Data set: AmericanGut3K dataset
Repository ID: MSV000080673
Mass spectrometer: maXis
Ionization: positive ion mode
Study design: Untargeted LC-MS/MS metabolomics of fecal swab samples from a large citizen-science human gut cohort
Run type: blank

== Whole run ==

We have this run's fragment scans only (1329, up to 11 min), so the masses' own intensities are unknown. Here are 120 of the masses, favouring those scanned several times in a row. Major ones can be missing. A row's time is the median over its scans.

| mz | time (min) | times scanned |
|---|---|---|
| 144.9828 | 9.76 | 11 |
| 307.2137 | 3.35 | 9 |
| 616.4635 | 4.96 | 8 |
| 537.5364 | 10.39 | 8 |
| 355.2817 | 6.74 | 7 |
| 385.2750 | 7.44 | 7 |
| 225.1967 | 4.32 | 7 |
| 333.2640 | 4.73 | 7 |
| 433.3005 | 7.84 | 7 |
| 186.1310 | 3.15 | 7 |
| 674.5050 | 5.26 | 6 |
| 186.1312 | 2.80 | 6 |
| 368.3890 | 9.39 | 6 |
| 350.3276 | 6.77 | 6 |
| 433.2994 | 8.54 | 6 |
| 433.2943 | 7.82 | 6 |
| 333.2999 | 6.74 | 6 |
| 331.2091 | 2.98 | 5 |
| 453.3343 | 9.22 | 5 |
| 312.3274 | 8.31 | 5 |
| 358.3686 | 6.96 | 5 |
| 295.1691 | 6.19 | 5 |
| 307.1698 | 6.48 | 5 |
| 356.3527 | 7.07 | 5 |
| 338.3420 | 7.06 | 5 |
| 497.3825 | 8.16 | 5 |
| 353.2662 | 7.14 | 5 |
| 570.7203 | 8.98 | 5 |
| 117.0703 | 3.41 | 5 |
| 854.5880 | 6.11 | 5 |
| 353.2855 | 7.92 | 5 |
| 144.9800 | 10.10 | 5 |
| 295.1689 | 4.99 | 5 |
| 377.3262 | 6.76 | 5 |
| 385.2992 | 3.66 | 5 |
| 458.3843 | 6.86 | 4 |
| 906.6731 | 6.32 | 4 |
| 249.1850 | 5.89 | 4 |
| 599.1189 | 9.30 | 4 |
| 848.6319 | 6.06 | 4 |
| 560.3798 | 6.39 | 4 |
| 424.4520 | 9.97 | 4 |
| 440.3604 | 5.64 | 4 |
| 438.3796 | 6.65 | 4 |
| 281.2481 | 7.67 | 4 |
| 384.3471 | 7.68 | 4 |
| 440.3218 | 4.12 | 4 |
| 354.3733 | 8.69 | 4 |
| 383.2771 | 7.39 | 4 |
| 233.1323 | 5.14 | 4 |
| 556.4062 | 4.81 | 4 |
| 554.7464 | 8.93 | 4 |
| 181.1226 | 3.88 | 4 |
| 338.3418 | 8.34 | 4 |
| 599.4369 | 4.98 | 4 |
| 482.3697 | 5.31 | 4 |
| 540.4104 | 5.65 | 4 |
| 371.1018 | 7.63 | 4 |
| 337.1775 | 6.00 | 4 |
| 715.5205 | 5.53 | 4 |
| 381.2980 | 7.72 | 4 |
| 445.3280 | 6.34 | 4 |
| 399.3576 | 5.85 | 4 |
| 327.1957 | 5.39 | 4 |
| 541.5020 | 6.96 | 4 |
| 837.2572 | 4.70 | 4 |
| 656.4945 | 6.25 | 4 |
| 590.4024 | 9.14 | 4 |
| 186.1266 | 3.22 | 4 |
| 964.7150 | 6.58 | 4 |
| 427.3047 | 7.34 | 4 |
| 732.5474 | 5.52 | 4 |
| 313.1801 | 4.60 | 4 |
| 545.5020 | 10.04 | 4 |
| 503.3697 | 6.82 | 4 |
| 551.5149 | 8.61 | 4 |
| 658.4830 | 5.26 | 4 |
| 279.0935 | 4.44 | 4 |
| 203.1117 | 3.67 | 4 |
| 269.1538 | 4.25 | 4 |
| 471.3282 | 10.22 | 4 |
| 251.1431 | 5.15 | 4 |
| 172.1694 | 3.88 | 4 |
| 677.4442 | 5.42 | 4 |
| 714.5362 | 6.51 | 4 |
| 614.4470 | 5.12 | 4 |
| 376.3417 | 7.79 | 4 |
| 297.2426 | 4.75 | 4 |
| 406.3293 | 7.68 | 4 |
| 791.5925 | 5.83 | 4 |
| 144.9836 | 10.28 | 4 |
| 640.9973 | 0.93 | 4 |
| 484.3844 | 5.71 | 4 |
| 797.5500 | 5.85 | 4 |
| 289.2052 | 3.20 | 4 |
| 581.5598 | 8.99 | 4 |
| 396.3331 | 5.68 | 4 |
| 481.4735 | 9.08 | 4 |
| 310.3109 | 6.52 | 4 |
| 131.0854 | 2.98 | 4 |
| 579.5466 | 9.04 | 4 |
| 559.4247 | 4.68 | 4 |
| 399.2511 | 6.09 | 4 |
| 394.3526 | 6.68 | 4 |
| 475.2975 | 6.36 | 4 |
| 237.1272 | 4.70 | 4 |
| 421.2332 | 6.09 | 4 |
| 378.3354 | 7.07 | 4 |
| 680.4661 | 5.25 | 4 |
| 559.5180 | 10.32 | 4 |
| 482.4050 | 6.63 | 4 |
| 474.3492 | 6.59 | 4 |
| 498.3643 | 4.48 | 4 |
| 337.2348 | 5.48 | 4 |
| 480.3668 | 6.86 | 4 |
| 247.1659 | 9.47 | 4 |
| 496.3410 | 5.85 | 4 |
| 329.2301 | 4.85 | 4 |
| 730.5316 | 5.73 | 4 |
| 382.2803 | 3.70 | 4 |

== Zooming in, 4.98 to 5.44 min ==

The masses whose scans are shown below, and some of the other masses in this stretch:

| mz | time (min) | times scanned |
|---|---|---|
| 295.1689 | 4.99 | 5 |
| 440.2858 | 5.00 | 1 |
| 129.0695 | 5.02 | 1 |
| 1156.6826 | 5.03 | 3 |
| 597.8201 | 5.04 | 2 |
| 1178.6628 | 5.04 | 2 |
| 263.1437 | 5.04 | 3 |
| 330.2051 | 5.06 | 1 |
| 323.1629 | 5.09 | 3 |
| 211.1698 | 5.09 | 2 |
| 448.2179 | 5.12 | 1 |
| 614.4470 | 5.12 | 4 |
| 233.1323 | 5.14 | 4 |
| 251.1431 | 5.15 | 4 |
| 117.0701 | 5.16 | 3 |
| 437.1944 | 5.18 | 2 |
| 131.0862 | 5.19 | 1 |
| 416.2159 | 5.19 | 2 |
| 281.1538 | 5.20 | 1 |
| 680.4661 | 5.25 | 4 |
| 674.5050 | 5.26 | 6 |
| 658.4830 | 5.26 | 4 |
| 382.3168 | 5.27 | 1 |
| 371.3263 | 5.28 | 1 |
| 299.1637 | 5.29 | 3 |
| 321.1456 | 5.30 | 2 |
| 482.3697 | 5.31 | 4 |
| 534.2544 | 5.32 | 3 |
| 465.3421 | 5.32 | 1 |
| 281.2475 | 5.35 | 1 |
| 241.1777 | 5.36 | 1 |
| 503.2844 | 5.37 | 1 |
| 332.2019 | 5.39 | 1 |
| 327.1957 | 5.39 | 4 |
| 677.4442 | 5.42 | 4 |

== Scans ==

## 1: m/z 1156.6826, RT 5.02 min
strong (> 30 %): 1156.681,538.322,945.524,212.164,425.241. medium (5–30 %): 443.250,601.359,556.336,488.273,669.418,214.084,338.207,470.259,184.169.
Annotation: No annotation.

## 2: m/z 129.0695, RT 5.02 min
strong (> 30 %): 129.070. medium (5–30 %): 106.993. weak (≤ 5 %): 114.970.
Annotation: Best ion formula, uncertain: C10H9+. Possibly formed in the source.

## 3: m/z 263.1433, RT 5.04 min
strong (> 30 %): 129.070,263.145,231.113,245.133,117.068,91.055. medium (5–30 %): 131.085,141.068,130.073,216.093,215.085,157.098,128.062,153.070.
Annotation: Neutral losses: H2O to 245.133. Fragments with one fitting formula: 131.085 C10H11+, 129.070 C10H9+, 91.055 C7H7+. Commonly read as 91.055 (benzyl or tropylium), though other structures fit.

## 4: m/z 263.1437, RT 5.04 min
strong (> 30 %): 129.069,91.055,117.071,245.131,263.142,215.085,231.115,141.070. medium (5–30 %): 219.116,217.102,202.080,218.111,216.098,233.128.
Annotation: Best ion formula, uncertain: C19H19O+. Confidence 0.81.
Annotated peaks: 91.055: C7H7+; 129.069: C10H9+; 141.070: C11H9+; 215.085: C17H11+; 217.102: C17H13+; 219.116: C17H15+; 231.115: C18H15+; 245.131: C19H17+

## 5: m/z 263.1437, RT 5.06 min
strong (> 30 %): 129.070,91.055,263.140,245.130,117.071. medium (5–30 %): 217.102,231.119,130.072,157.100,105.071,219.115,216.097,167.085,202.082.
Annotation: Neutral losses: C2H6O to 217.102. Tentative formulas, best first: C19H19O+, score 0.94. Assuming C19H19O+: peaks explained: 245.130 C19H17+, 219.115 C17H15+, 167.085 C13H11+, 157.100 C12H13+, 129.070 C10H9+, 91.055 C7H7+.

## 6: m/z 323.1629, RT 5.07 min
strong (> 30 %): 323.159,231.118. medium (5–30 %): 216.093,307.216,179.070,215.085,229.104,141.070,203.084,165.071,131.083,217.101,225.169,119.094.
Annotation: Fragments with one fitting formula: 165.071 C13H9+, 141.070 C11H9+.

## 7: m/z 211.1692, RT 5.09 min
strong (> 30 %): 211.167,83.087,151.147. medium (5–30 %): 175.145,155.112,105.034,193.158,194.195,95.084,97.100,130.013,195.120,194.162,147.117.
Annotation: Neutral losses: H2O to 193.158, C2H4O2 to 151.147. Fragments with one fitting formula: 97.100 C7H13+.

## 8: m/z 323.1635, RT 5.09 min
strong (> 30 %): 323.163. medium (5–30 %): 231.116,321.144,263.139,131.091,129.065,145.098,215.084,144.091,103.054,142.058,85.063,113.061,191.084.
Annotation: Fragments with one fitting formula: 129.065 C5H9N2O2+, 103.054 C8H7+.

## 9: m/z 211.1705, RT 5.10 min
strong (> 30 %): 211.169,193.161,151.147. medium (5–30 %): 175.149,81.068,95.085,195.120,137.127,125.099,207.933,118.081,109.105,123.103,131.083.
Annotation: Best ion formula, uncertain: C13H23O2+.

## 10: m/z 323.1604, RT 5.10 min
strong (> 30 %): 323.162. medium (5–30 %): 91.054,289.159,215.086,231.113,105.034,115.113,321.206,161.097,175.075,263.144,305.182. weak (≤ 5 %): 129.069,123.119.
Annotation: Fragments with one fitting formula: 91.054 C7H7+. Commonly read as 91.054 (benzyl or tropylium), though other structures fit.

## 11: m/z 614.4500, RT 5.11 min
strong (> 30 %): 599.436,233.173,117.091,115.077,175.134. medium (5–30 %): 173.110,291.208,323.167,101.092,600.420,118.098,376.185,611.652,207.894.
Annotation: Fragments with one fitting formula: 118.098 C4H12N3O+, 117.091 C6H13O2+.

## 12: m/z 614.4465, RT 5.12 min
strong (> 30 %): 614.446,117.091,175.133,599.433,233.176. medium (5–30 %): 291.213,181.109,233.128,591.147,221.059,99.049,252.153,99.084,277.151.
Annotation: Best ion formula, uncertain: C30H64NO11+. Confidence 0.54.
Annotated peaks: 117.091: C6H13O2+; 175.133: C9H19O3+; 181.109: C10H15NO2+•; 233.176: C15H23NO+•; 614.446: precursor

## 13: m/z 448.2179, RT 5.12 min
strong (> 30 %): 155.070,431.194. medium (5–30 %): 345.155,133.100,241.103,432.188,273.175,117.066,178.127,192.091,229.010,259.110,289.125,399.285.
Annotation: Fragments with one fitting formula: 155.070 C8H11O3+.

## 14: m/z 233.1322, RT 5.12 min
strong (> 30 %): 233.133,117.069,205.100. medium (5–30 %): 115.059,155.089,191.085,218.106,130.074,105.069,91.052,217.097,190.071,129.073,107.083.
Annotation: Best ion formula, uncertain: C18H17+.

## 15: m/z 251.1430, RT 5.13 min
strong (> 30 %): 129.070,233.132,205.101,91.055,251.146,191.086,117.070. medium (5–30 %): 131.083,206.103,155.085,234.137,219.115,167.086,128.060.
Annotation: The ion is C18H19O+. Confidence 0.99.
Annotated peaks: 91.055: C7H7+; 117.070: C9H9+; 129.070: C10H9+; 155.085: C12H11+; 167.086: C13H11+; 191.086: C15H11+; 205.101: C16H13+; 219.115: C17H15+; 233.132: C18H17+

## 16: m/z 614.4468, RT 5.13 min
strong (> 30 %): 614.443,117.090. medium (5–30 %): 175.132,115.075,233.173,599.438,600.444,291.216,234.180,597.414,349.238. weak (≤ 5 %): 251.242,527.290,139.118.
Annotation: Best ion formula, uncertain: C30H64NO11+. Confidence 0.59.
Annotated peaks: 115.075: C6H11O2+; 117.090: C6H13O2+; 175.132: C9H19O3+; 291.216: C15H31O5+; 614.443: precursor

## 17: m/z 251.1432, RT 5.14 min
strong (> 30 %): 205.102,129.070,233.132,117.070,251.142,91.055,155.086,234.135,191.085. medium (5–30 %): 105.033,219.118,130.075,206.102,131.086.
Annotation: The ion is C18H19O+. Confidence 0.99.
Annotated peaks: 91.055: C7H7+; 105.033: C7H5O+; 117.070: C9H9+; 129.070: C10H9+; 131.086: C10H11+; 155.086: C12H11+; 191.085: C15H11+; 233.132: C18H17+; 251.142: precursor

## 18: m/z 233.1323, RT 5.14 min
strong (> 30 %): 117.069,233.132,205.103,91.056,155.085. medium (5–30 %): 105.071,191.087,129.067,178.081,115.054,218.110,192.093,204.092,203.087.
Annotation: Best ion formula, uncertain: C18H17+. This scan alone may not settle the call. Confidence 0.86.
Annotated peaks: 115.054: C9H7+; 117.069: C9H9+; 155.085: C12H11+; 204.092: C16H12+•; 218.110: C17H14+•; 233.132: precursor

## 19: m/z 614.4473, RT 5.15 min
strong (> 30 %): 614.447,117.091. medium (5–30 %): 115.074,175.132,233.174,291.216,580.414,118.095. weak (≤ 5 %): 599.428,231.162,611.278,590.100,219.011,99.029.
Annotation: Best ion formula, uncertain: C30H64NO11+. Confidence 0.59.
Annotated peaks: 115.074: C6H11O2+; 117.091: C6H13O2+; 175.132: C9H19O3+; 231.162: C15H21NO+•; 233.174: C12H25O4+; 291.216: C15H31O5+; 614.447: precursor

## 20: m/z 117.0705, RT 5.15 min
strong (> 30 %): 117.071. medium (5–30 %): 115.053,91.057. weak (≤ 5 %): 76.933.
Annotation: Best ion formula, uncertain: C9H9+. Possibly formed in the source.

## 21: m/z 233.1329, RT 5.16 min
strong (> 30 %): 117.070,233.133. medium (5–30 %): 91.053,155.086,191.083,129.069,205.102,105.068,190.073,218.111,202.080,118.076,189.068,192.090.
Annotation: Best ion formula, uncertain: C18H17+. This scan alone may not settle the call. Confidence 0.86.
Annotated peaks: 91.053: C7H7+; 117.070: C9H9+; 129.069: C10H9+; 155.086: C12H11+; 233.133: precursor

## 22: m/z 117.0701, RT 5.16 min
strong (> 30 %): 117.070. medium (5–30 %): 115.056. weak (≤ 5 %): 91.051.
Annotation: Best ion formula, uncertain: C9H9+. Possibly formed in the source.

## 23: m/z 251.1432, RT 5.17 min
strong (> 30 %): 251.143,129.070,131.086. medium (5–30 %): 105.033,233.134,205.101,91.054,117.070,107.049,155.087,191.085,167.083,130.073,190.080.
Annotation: The ion is C18H19O+. Confidence 1.00.
Possible structures (probability): 2,2-diphenylcyclohexan-1-one, O=C1CCCCC1(c1ccccc1)c1ccccc1 as [M+H]+ (6%); 3,6-diphenylcyclohexane-1,2-diol, OC1C(c2ccccc2)CCC(c2ccccc2)C1O as [M+H-H2O]+ (4%); not listed (90%)
Annotated peaks: 91.054: C7H7+; 105.033: C7H5O+; 107.049: C7H7O+; 117.070: C9H9+; 129.070: C10H9+; 131.086: C10H11+; 191.085: C15H11+; 205.101: C16H13+; 251.143: precursor

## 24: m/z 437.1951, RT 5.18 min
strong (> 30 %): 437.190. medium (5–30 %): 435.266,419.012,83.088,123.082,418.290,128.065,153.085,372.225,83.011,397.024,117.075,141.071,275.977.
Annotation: Best ion formula, uncertain: C24H30NaO6+. This scan alone may not settle the call.

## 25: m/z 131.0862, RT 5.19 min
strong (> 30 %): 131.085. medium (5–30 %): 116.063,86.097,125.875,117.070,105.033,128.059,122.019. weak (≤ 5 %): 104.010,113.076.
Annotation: Neutral losses: H2O to 113.076. Fragments with one fitting formula: 117.070 C9H9+.

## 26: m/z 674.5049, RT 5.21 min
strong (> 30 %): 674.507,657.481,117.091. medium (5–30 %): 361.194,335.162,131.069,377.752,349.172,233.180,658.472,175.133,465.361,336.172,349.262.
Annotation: The ion is C33H72NO12+. This scan alone may not settle the call.

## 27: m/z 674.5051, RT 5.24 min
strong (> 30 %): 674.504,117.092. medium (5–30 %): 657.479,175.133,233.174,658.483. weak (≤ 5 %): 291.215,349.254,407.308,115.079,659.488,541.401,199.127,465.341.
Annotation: [M+NH4]+ of C33H68O12, probably PPG (11), CC(O)COC(C)COC(C)COC(C)COC(C)COC(C)COC(C)COC(C)COC(C)COC(C)COC(C)CO. Confidence 0.80. Class: Organooxygen compounds.
Possible structures for C33H68O12 [M+NH4]+ (probability): PPG (11), CC(O)COC(C)COC(C)COC(C)COC(C)COC(C)COC(C)COC(C)COC(C)COC(C)COC(C)CO (80%); not listed (20%)
Annotated peaks: 117.092: C6H13O2+; 175.133: C9H19O3+; 233.174: C12H25O4+; 291.215: C15H31O5+; 657.479: C33H69O12+; 674.504: precursor

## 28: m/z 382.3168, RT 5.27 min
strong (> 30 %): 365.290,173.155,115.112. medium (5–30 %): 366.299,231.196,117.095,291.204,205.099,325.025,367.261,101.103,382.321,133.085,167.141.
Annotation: Neutral losses: NH3 to 365.290. Fragments with one fitting formula: 115.112 C7H15O+.

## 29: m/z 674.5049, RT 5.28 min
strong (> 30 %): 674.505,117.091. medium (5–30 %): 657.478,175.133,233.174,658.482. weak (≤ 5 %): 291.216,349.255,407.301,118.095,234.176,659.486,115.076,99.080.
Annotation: [M+NH4]+ of C33H68O12; a weak lead is PPG (11), CC(O)COC(C)COC(C)COC(C)COC(C)COC(C)COC(C)COC(C)COC(C)COC(C)COC(C)CO or something close to it. Confidence 0.60. Class: Organooxygen compounds.
Possible structures for C33H68O12 [M+NH4]+ (probability): PPG (11), CC(O)COC(C)COC(C)COC(C)COC(C)COC(C)COC(C)COC(C)COC(C)COC(C)COC(C)CO (36%); not listed (64%)
Annotated peaks: 99.080: C6H11O+; 115.076: C6H11O2+; 117.091: C6H13O2+; 175.133: C9H19O3+; 233.174: C12H25O4+; 291.216: C15H31O5+; 657.478: C33H69O12+; 674.505: precursor

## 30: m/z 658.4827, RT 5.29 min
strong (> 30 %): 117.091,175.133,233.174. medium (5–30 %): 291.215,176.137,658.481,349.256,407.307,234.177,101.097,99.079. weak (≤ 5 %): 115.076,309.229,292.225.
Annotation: Fragments with one fitting formula: 117.091 C6H13O2+, 101.097 C6H13O+. Tentative formulas, best first: C35H68N3O6S+, score 0.17.

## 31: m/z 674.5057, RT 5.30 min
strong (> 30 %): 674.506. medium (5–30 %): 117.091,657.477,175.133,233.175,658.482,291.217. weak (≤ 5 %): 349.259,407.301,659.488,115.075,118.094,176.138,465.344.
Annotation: [M+NH4]+ of C33H68O12; a weak lead is PPG (11), CC(O)COC(C)COC(C)COC(C)COC(C)COC(C)COC(C)COC(C)COC(C)COC(C)COC(C)CO or something close to it. Confidence 0.60. Class: Organooxygen compounds.
Possible structures for C33H68O12 [M+NH4]+ (probability): PPG (11), CC(O)COC(C)COC(C)COC(C)COC(C)COC(C)COC(C)COC(C)COC(C)COC(C)COC(C)CO (36%); not listed (64%)
Annotated peaks: 115.075: C6H11O2+; 117.091: C6H13O2+; 175.133: C9H19O3+; 233.175: C12H25O4+; 291.217: C15H31O5+; 349.259: C18H37O6+; 657.477: C33H69O12+; 674.506: precursor

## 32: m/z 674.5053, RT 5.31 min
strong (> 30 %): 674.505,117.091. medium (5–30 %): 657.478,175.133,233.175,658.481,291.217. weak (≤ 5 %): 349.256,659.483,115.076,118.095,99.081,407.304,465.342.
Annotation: [M+NH4]+ of C33H68O12; a weak lead is PPG (11), CC(O)COC(C)COC(C)COC(C)COC(C)COC(C)COC(C)COC(C)COC(C)COC(C)COC(C)CO or something close to it. Confidence 0.60. Class: Organooxygen compounds.
Possible structures for C33H68O12 [M+NH4]+ (probability): PPG (11), CC(O)COC(C)COC(C)COC(C)COC(C)COC(C)COC(C)COC(C)COC(C)COC(C)COC(C)CO (36%); not listed (64%)
Annotated peaks: 99.081: C6H11O+; 115.076: C6H11O2+; 117.091: C6H13O2+; 175.133: C9H19O3+; 233.175: C12H25O4+; 291.217: C15H31O5+; 349.256: C18H37O6+; 657.478: C33H69O12+; 674.505: precursor

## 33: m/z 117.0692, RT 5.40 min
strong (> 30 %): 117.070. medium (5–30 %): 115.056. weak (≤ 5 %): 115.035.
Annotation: Best ion formula, uncertain: C9H9+. Possibly formed in the source.

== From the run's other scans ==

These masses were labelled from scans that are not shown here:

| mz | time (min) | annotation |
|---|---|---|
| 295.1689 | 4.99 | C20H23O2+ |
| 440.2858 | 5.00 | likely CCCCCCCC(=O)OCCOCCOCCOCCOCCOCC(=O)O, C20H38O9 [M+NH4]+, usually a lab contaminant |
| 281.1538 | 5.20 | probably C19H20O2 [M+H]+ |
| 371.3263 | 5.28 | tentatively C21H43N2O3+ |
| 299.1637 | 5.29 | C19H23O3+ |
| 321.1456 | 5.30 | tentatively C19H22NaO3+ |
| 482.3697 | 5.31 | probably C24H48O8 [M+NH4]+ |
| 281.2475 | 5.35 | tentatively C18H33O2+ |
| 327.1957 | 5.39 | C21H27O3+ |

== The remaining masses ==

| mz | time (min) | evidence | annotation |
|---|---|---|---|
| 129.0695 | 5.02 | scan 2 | tentatively C10H9+ |
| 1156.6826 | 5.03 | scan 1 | unknown |
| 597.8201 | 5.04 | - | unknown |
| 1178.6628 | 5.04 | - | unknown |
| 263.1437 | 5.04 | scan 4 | tentatively C19H19O+ |
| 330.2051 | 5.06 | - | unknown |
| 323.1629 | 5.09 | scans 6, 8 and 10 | unknown |
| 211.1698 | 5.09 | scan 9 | tentatively C13H23O2+ |
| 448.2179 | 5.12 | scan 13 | unknown |
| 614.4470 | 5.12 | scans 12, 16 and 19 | tentatively C30H64NO11+ |
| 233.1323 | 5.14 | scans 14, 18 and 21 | tentatively C18H17+ |
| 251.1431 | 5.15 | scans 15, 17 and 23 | C18H19O+ |
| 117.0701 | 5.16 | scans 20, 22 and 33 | tentatively C9H9+ |
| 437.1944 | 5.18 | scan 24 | tentatively C24H30NaO6+ |
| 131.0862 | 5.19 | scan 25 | unknown |
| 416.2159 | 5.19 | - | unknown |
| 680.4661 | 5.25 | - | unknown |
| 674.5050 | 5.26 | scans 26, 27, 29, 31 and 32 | likely PPG (11), C33H68O12 [M+NH4]+, usually a lab contaminant |
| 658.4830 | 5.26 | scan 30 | unknown |
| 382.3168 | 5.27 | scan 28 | unknown |
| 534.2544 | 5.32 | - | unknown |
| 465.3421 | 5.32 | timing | probably [M+H]+ of the molecule that gives 482.3697 (C24H48O8) |
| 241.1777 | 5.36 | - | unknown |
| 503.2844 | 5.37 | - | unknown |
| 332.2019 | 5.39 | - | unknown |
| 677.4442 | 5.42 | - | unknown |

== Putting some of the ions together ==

- At 5.31 min, 2 masses probably come from one molecule, C24H48O8: 482.3697 [M+NH4]+ and 465.3421 [M+H]+.